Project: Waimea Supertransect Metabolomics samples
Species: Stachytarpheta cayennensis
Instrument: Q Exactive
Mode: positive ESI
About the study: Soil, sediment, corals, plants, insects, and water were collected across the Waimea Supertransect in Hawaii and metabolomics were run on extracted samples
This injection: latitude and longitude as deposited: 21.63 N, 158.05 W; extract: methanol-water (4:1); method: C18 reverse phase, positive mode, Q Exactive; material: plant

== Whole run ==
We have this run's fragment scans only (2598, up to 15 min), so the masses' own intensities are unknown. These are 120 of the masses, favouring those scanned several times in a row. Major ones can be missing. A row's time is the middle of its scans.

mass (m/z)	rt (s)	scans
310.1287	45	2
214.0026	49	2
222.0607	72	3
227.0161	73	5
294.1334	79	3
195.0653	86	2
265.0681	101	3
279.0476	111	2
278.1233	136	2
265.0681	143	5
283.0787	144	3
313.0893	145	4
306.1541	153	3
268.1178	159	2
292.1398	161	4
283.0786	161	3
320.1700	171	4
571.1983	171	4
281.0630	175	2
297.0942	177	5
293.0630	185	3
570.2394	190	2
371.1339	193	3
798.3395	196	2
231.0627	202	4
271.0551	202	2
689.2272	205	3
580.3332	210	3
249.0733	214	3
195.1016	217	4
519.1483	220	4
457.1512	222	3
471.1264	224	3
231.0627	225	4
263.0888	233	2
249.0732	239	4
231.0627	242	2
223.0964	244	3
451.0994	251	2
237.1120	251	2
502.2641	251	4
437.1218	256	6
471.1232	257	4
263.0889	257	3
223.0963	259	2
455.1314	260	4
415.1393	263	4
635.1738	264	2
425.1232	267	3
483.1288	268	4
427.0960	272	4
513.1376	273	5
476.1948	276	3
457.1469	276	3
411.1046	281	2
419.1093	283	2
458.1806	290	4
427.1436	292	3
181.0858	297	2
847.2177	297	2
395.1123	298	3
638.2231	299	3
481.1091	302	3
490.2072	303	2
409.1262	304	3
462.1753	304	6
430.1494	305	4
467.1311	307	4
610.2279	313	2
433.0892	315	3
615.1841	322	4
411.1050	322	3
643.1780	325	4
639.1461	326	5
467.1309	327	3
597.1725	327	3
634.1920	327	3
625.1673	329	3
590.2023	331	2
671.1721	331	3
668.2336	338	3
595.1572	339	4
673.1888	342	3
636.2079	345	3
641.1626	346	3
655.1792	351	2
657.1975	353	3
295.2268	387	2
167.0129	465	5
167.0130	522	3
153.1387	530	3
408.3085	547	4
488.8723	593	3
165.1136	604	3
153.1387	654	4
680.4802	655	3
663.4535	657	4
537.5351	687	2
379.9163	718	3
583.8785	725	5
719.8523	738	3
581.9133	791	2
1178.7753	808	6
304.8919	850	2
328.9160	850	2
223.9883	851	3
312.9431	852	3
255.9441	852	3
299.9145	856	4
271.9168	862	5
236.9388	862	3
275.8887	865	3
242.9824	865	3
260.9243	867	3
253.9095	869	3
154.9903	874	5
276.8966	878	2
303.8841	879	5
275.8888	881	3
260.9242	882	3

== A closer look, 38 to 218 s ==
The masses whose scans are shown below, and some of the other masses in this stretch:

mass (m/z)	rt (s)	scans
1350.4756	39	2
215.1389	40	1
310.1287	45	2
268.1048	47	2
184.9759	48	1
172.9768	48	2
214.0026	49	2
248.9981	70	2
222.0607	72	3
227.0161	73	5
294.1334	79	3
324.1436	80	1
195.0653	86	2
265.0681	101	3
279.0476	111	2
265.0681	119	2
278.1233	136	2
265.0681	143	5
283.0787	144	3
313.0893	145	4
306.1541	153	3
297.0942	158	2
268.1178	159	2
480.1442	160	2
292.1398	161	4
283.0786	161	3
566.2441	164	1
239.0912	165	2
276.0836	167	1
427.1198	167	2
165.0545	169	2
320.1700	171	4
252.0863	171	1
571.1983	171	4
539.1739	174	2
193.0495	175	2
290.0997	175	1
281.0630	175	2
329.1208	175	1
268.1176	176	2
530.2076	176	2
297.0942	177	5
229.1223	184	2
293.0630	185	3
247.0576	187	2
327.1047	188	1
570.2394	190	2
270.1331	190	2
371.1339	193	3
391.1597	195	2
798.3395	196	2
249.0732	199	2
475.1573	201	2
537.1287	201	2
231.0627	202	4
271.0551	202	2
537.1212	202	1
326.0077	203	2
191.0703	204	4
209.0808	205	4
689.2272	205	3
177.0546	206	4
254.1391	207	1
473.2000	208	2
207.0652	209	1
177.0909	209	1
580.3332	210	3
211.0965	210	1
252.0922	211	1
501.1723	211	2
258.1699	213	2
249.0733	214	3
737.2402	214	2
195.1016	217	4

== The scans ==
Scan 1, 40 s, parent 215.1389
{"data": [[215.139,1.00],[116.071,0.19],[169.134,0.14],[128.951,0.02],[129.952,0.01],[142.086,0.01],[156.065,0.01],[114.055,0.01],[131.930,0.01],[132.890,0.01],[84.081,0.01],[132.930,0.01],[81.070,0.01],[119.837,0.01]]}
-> Ion C10H19N2O3+, likely [M+H]+ of C10H18N2O3; structure open. Confidence 0.86. Likely class: Carboxylic acids and derivatives.
Peaks:
81.070: C6H9+
84.081: C5H10N+
114.055: C5H8NO2+
116.071: C5H10NO2+ loss of C5H9NO
142.086: C7H12NO2+ loss of C3H7NO
156.065: C7H10NO3+ loss of C3H9N
169.134: C9H17N2O+ loss of CH2O2
215.139: C10H19N2O3+ (precursor)

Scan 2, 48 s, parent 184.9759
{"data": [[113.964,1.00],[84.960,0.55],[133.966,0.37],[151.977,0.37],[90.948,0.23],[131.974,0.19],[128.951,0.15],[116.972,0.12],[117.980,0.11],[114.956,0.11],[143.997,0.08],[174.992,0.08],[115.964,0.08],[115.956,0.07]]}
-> Likely inorganic or metal-containing ion. Confidence 0.80.

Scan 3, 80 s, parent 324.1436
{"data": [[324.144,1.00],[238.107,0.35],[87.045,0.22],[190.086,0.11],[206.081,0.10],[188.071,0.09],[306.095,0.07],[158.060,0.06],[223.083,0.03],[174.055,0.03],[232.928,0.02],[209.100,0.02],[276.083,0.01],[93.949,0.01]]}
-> Best ion formula, uncertain: C16H22NO6+. Confidence 0.82.
Peaks:
87.045: C4H7O2+
158.060: C10H8NO+
174.055: C10H8NO2+
188.071: C11H10NO2+
190.086: C11H12NO2+
206.081: C11H12NO3+
238.107: C12H16NO4+ loss of C4H6O2
324.144: C16H22NO6+ (precursor)

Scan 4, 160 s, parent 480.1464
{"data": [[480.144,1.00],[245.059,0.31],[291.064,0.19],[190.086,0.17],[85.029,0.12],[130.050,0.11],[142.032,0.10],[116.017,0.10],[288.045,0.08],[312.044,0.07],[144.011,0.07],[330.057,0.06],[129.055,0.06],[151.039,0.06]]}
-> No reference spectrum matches. No confident formula. Small ions: 130.050 C5H8NO3+, 129.055 C6H9O3+, 85.029 C4H5O2+.

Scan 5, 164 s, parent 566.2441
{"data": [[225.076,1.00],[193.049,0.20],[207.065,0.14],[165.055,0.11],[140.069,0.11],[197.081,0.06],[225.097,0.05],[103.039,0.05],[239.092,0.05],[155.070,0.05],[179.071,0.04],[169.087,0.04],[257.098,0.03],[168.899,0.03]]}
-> Best ion formula, uncertain: C24H40NO14+. Confidence 0.73.
Peaks:
103.039: C4H7O3+
155.070: C8H11O3+
165.055: C9H9O3+
179.071: C10H11O3+
193.049: C10H9O4+
197.081: C10H13O4+
207.065: C11H11O4+
225.076: C11H13O5+
225.097: C8H17O7+
239.092: C12H15O5+

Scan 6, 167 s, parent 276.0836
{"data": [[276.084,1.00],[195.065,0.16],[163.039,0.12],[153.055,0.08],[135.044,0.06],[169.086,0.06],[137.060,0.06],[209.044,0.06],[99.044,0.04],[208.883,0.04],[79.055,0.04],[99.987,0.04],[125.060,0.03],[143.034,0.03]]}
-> Best ion formula, uncertain: C12H15NNaO5+. This ion alone may not settle the call. Confidence 0.70.
Peaks:
79.055: C6H7+
99.044: C5H7O2+
125.060: C7H9O2+
135.044: C8H7O2+
137.060: C8H9O2+
143.034: C6H7O4+
153.055: C8H9O3+
163.039: C9H7O3+
169.086: C9H13O3+
195.065: C10H11O4+ loss of C2H4NNaO
209.044: C10H9O5+ loss of C2H6NNa
276.084: C12H15NNaO5+ (precursor)

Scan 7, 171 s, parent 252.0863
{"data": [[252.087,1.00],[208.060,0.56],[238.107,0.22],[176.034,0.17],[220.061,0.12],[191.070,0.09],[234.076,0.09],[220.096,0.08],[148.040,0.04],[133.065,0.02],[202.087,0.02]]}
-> Best ion formula, uncertain: C12H14NO5+. Confidence 0.77.
Peaks:
133.065: C9H9O+
148.040: C8H6NO2+
176.034: C9H6NO3+ loss of C3H8O2
191.070: C11H11O3+ loss of CH3NO2
208.060: C10H10NO4+ loss of C2H4O
220.061: C11H10NO4+ loss of CH4O
234.076: C12H12NO4+ loss of H2O
252.087: C12H14NO5+ (precursor)

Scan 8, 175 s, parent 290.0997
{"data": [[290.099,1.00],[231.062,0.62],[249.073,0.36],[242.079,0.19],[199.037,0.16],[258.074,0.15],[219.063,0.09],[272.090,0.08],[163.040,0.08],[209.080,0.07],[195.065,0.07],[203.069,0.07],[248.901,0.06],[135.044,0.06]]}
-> Best ion formula, uncertain: C13H17NNaO5+. This ion alone may not settle the call. Confidence 0.65.
Peaks:
135.044: C8H7O2+
163.040: C9H7O3+
195.065: C10H11O4+ loss of C3H6NNaO
199.037: C10H8NaO3+ loss of C3H9NO2
203.069: C10H12NaO3+ loss of C3H5NO2
219.063: C10H12NaO4+ loss of C3H5NO
242.079: C12H13NNaO3+ loss of CH4O2
249.073: C11H14NaO5+ loss of C2H3N
258.074: C12H13NNaO4+ loss of CH4O
272.090: C13H15NNaO4+ loss of H2O
290.099: C13H17NNaO5+ (precursor)

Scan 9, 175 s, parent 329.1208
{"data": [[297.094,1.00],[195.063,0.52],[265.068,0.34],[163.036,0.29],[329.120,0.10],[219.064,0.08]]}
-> Best ion formula, uncertain: C13H22NaO8+. This ion alone may not settle the call. Confidence 0.67.
Peaks:
163.036: C7H8NaO3+
195.063: C8H12NaO4+
297.094: C12H18NaO7+ loss of CH4O
329.120: C13H22NaO8+ (precursor)

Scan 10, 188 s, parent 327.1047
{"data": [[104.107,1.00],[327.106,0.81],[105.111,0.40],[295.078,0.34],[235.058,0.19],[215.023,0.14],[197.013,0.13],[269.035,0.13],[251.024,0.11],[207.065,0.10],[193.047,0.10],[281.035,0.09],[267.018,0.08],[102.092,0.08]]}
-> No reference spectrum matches. No confident formula. Neutral losses: CH4O to 295.078. Small ions: 104.107 C5H14NO+, 102.092 C5H12NO+.

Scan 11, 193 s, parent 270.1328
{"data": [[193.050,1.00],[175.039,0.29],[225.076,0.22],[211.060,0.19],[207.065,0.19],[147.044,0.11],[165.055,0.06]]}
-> Best ion formula, uncertain: C13H20NO5+. Confidence 0.87.
Peaks:
147.044: C9H7O2+
165.055: C9H9O3+
175.039: C10H7O3+
193.050: C10H9O4+
207.065: C11H11O4+
211.060: C10H11O5+ loss of C3H9N
225.076: C11H13O5+ loss of C2H7N

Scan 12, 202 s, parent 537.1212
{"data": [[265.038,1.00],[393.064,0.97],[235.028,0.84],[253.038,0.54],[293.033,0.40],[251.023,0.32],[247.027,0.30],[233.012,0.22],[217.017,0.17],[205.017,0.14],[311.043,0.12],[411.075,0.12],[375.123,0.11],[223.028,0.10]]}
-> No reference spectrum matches. Tentative formulas, best first: C28H25O9S+, score 0.24.

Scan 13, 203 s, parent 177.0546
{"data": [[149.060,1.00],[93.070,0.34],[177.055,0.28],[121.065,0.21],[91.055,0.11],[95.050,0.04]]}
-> Composition C10H9O3+; not identified further. Confidence 1.00. Likely class: Benzofurans.
Peaks:
91.055: C7H7+ loss of C3H2O3
93.070: C7H9+ loss of C3O3
121.065: C8H9O+ loss of C2O2
149.060: C9H9O2+ loss of CO
177.055: C10H9O3+ (precursor)

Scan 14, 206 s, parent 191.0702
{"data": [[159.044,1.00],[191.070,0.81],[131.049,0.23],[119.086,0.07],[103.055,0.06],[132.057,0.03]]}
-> Composition C11H11O3+; not identified further. Confidence 1.00.
Peaks:
103.055: C8H7+ loss of C3H4O3
119.086: C9H11+ loss of C2O3
131.049: C9H7O+ loss of C2H4O2
159.044: C10H7O2+ loss of CH4O
191.070: C11H11O3+ (precursor)

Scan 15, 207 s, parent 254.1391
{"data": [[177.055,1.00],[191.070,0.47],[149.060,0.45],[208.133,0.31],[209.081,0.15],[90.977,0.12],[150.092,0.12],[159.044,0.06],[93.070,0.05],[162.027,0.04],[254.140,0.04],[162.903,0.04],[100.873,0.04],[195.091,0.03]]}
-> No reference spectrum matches. Tentative formulas, best first: C13H20NO4+, score 0.88. If right, neutral C13H19NO4, [M+H]+. Assuming C13H20NO4+: fragment formulas: 209.081 C11H13O4+, 208.133 C12H18NO2+, 191.070 C11H11O3+, 177.055 C10H9O3+, 159.044 C10H7O2+, 150.092 C9H12NO+, 149.060 C9H9O2+, 93.070 C7H9+. Neutral losses: C2H7N to 209.081, CH2O2 to 208.133.

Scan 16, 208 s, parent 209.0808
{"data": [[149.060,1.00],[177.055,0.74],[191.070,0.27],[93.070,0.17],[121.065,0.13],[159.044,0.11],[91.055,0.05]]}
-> Composition C11H13O4+; not identified further. Confidence 1.00.
Peaks:
91.055: C7H7+
93.070: C7H9+
121.065: C8H9O+ loss of C3H4O3
149.060: C9H9O2+ loss of C2H4O2
159.044: C10H7O2+
177.055: C10H9O3+ loss of CH4O
191.070: C11H11O3+ loss of H2O

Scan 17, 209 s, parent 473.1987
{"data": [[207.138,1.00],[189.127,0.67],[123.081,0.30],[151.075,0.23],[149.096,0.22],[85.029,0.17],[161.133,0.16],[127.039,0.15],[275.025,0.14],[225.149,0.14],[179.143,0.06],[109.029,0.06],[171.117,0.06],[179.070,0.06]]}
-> Ion C20H34NaO11+, likely [M+Na]+ of C20H34O11; structure open. This scan alone may not settle the call. Confidence 0.77.
Peaks:
85.029: C4H5O2+
109.029: C6H5O2+
123.081: C8H11O+
127.039: C6H7O3+
149.096: C10H13O+
151.075: C9H11O2+
161.133: C12H17+
171.117: C13H15+
179.070: C10H11O3+
179.143: C12H19O+
189.127: C13H17O+
207.138: C13H19O2+
225.149: C13H21O3+

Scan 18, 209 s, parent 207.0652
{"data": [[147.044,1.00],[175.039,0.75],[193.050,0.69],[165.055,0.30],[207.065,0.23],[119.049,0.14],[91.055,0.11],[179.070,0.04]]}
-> Composition C11H11O4+; not identified further. Confidence 1.00.
Peaks:
91.055: C7H7+
119.049: C8H7O+ loss of C3H4O3
147.044: C9H7O2+ loss of C2H4O2
165.055: C9H9O3+ loss of C2H2O
175.039: C10H7O3+ loss of CH4O
193.050: C10H9O4+ loss of CH2
207.065: C11H11O4+ (precursor)

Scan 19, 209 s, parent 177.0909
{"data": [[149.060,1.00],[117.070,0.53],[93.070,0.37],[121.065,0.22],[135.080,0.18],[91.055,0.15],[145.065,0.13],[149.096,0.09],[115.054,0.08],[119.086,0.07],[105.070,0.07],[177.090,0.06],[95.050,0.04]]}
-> Composition C11H13O2+; not identified further. Confidence 1.00.
Peaks:
91.055: C7H7+ loss of C4H6O2
93.070: C7H9+ loss of C4H4O2
95.050: C6H7O+ loss of C5H6O
105.070: C8H9+ loss of C3H4O2
115.054: C9H7+ loss of C2H6O2
117.070: C9H9+ loss of C2H4O2
119.086: C9H11+ loss of C2H2O2
121.065: C8H9O+ loss of C3H4O
135.080: C9H11O+ loss of C2H2O
145.065: C10H9O+ loss of CH4O
149.060: C9H9O2+ loss of C2H4
149.096: C10H13O+ loss of CO
177.090: C11H13O2+ (precursor)

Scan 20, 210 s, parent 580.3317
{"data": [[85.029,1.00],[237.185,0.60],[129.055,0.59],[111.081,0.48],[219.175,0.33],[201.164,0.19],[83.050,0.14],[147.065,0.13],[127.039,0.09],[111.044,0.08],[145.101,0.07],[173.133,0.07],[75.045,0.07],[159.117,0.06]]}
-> Ion C27H50NO12+, likely [M+NH4]+ of C27H46O12; structure open. Confidence 0.98.
Peaks:
75.045: C3H7O2+
83.050: C5H7O+
85.029: C4H5O2+
111.044: C6H7O2+
111.081: C7H11O+
127.039: C6H7O3+
129.055: C6H9O3+
145.101: C11H13+
147.065: C6H11O4+
159.117: C12H15+
173.133: C13H17+
201.164: C15H21+
219.175: C15H23O+
237.185: C15H25O2+

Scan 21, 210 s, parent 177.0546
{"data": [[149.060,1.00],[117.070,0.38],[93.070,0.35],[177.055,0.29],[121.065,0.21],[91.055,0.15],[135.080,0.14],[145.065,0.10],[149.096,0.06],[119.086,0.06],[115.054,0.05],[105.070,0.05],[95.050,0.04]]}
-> Composition C10H9O3+; not identified further. Confidence 1.00. Likely class: Benzofurans.
Peaks:
91.055: C7H7+ loss of C3H2O3
93.070: C7H9+ loss of C3O3
95.050: C6H7O+ loss of C4H2O2
105.070: C8H9+ loss of C2O3
115.054: C9H7+ loss of CH2O3
121.065: C8H9O+ loss of C2O2
149.060: C9H9O2+ loss of CO
177.055: C10H9O3+ (precursor)

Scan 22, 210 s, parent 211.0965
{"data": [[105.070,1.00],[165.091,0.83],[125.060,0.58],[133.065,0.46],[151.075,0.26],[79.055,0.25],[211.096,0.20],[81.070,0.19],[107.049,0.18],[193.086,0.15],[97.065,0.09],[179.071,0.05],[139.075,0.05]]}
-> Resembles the [M+H]+ spectrum of 1-acetyl-2,4-dimethoxybenzene (COc1ccc(C(C)=O)c(OC)c1, m/z 181.0859); the precursor differs by +CH2O. Formula C11H14O4, [M+H]+. The scaffold is a hypothesis.
Peaks:
79.055: C6H7+
105.070: C8H9+
107.049: C7H7O+
125.060: C7H9O2+ loss of C4H6O2
133.065: C9H9O+ loss of C2H6O3
139.075: C8H11O2+ loss of C3H4O2
151.075: C9H11O2+ loss of C2H4O2
165.091: C10H13O2+ loss of CH2O2
193.086: C11H13O3+ loss of H2O
211.096: C11H15O4+ (precursor)

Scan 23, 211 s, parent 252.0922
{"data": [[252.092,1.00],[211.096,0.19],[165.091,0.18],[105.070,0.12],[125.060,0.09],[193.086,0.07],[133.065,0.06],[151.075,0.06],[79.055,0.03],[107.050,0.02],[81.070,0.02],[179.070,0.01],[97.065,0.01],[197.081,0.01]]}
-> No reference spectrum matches. No confident formula. Small ions: 105.070 C8H9+, 97.065 C6H9O+, 81.070 C6H9+, 79.055 C6H7+.

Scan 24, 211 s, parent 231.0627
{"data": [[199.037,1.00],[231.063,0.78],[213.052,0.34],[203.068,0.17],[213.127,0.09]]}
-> Best ion formula, uncertain: C11H12NaO4+. Confidence 0.67.
Peaks:
199.037: C10H8NaO3+ loss of CH4O
203.068: C10H12NaO3+ loss of CO
213.052: C11H10NaO3+ loss of H2O
231.063: C11H12NaO4+ (precursor)

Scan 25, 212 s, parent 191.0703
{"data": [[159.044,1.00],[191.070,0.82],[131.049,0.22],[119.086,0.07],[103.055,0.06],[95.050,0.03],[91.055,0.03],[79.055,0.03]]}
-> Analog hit: Sinapyl alcohol | COc1cc(C=CCO)cc(OC)c1O | [M+H-H2O]+ | delta -2.0157 | -H2. Ion formula C11H11O3+. The link is tentative.
Peaks:
79.055: C6H7+
91.055: C7H7+
95.050: C6H7O+ loss of C5H4O2
103.055: C8H7+ loss of C3H4O3
119.086: C9H11+ loss of C2O3
131.049: C9H7O+ loss of C2H4O2
159.044: C10H7O2+ loss of CH4O
191.070: C11H11O3+ (precursor)

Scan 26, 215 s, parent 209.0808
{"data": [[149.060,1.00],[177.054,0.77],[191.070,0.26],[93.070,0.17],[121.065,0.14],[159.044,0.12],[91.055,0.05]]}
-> Composition C11H13O4+; not identified further. Confidence 1.00.
Peaks:
91.055: C7H7+
93.070: C7H9+
121.065: C8H9O+ loss of C3H4O3
149.060: C9H9O2+ loss of C2H4O2
159.044: C10H7O2+
177.054: C10H9O3+ loss of CH4O
191.070: C11H11O3+ loss of H2O

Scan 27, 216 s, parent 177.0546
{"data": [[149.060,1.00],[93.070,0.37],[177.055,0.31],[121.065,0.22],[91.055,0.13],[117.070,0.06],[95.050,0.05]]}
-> Composition C10H9O3+; not identified further. Confidence 1.00.
Peaks:
91.055: C7H7+ loss of C3H2O3
93.070: C7H9+ loss of C3O3
95.050: C6H7O+ loss of C4H2O2
121.065: C8H9O+ loss of C2O2
149.060: C9H9O2+ loss of CO
177.055: C10H9O3+ (precursor)

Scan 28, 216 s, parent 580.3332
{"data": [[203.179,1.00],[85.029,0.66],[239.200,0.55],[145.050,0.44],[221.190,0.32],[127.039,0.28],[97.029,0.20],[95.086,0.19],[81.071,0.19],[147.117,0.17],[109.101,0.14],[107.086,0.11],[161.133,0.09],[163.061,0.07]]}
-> Ion C27H50NO12+, likely [M+NH4]+ of C27H46O12; structure open. Confidence 0.97.
Peaks:
81.071: C6H9+
85.029: C4H5O2+
95.086: C7H11+
97.029: C5H5O2+
107.086: C8H11+
109.101: C8H13+
127.039: C6H7O3+
145.050: C6H9O4+
147.117: C11H15+
161.133: C12H17+
163.061: C6H11O5+
203.179: C15H23+
221.190: C15H25O+
239.200: C15H27O2+

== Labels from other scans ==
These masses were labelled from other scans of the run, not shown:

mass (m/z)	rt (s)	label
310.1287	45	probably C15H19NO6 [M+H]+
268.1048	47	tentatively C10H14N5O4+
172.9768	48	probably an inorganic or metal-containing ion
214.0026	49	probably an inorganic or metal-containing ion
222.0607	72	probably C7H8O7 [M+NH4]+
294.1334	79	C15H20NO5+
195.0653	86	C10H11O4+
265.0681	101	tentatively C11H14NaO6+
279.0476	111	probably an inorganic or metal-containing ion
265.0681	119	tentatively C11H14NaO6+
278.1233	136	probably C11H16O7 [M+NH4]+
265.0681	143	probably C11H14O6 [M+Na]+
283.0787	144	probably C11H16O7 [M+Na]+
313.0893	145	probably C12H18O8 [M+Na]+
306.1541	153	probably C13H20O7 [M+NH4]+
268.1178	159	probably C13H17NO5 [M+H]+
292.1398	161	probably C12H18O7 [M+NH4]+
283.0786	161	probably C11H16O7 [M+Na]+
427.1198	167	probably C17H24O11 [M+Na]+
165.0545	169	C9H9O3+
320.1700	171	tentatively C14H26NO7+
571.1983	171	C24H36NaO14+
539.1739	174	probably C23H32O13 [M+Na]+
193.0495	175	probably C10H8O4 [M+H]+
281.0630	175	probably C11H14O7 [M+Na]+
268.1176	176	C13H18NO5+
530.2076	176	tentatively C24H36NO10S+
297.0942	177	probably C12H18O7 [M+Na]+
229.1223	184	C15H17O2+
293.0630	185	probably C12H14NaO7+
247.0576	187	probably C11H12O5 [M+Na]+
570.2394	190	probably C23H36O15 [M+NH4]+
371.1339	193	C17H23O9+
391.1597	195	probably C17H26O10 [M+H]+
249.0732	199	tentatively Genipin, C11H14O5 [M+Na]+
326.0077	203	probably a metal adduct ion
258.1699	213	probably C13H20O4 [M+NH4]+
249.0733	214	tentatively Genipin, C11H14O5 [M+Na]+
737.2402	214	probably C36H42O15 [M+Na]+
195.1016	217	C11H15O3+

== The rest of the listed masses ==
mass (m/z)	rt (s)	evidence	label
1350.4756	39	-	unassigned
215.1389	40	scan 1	probably C10H18N2O3 [M+H]+
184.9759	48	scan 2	probably an inorganic or metal-containing ion
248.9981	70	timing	probably [M+2Na-H]+ of the molecule that gives 222.0607 (C7H8O7)
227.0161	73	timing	probably [M+Na]+ of the molecule that gives 222.0607 (C7H8O7)
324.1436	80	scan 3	tentatively C16H22NO6+
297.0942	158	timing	probably [M+Na]+ of the molecule that gives 292.1398 (C12H18O7)
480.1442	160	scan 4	unassigned
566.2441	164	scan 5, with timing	probably [2M+NH4]+ of the molecule that gives 292.1398 (C12H18O7)
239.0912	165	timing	probably [M+H-2H2O]+ of the molecule that gives 292.1398 (C12H18O7)
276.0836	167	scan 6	tentatively C12H15NNaO5+
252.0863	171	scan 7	tentatively C12H14NO5+
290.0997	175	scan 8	tentatively C13H17NNaO5+
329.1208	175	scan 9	tentatively C13H22NaO8+
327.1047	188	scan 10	unassigned
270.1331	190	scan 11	tentatively C13H20NO5+
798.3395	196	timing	probably [2M+NH4]+ of the molecule that gives 391.1597 (C17H26O10)
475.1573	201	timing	probably [2M+Na]+ of the molecule that gives 249.0732 (tentatively Genipin)
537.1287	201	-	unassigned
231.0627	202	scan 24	tentatively C11H12NaO4+
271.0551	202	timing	probably [M+2Na-H]+ of the molecule that gives 249.0732 (tentatively Genipin)
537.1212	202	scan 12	unassigned
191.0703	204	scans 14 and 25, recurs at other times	C11H11O3+ (perhaps background, or a peak's tail)
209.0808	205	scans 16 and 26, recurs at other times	C11H13O4+ (perhaps background, or a peak's tail)
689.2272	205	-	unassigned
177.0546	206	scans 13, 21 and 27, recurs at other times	C10H9O3+ (perhaps background, or a peak's tail)
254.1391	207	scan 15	unassigned
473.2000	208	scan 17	probably C20H34O11 [M+Na]+
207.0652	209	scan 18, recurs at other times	C11H11O4+ (perhaps background, or a peak's tail)
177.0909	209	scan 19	C11H13O2+
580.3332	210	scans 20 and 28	probably C27H46O12 [M+NH4]+
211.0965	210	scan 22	probably C11H14O4 [M+H]+
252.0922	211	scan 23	unassigned
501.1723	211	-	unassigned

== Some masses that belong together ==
- At 72 s, 3 masses probably come from one molecule, C7H8O7: 222.0607 [M+NH4]+, 227.0161 [M+Na]+ and 248.9981 [M+2Na-H]+.
- At 161 s, 4 masses probably come from one molecule, C12H18O7: 292.1398 [M+NH4]+, 297.0942 [M+Na]+, 239.0912 [M+H-2H2O]+ and 566.2441 [2M+NH4]+.
- At 195 s, 2 masses probably come from one molecule, C17H26O10: 391.1597 [M+H]+ and 798.3395 [2M+NH4]+.
- At 199 s, 3 masses probably come from one molecule, tentatively Genipin (C11H14O5): 249.0732 [M+Na]+, 271.0551 [M+2Na-H]+ and 475.1573 [2M+Na]+.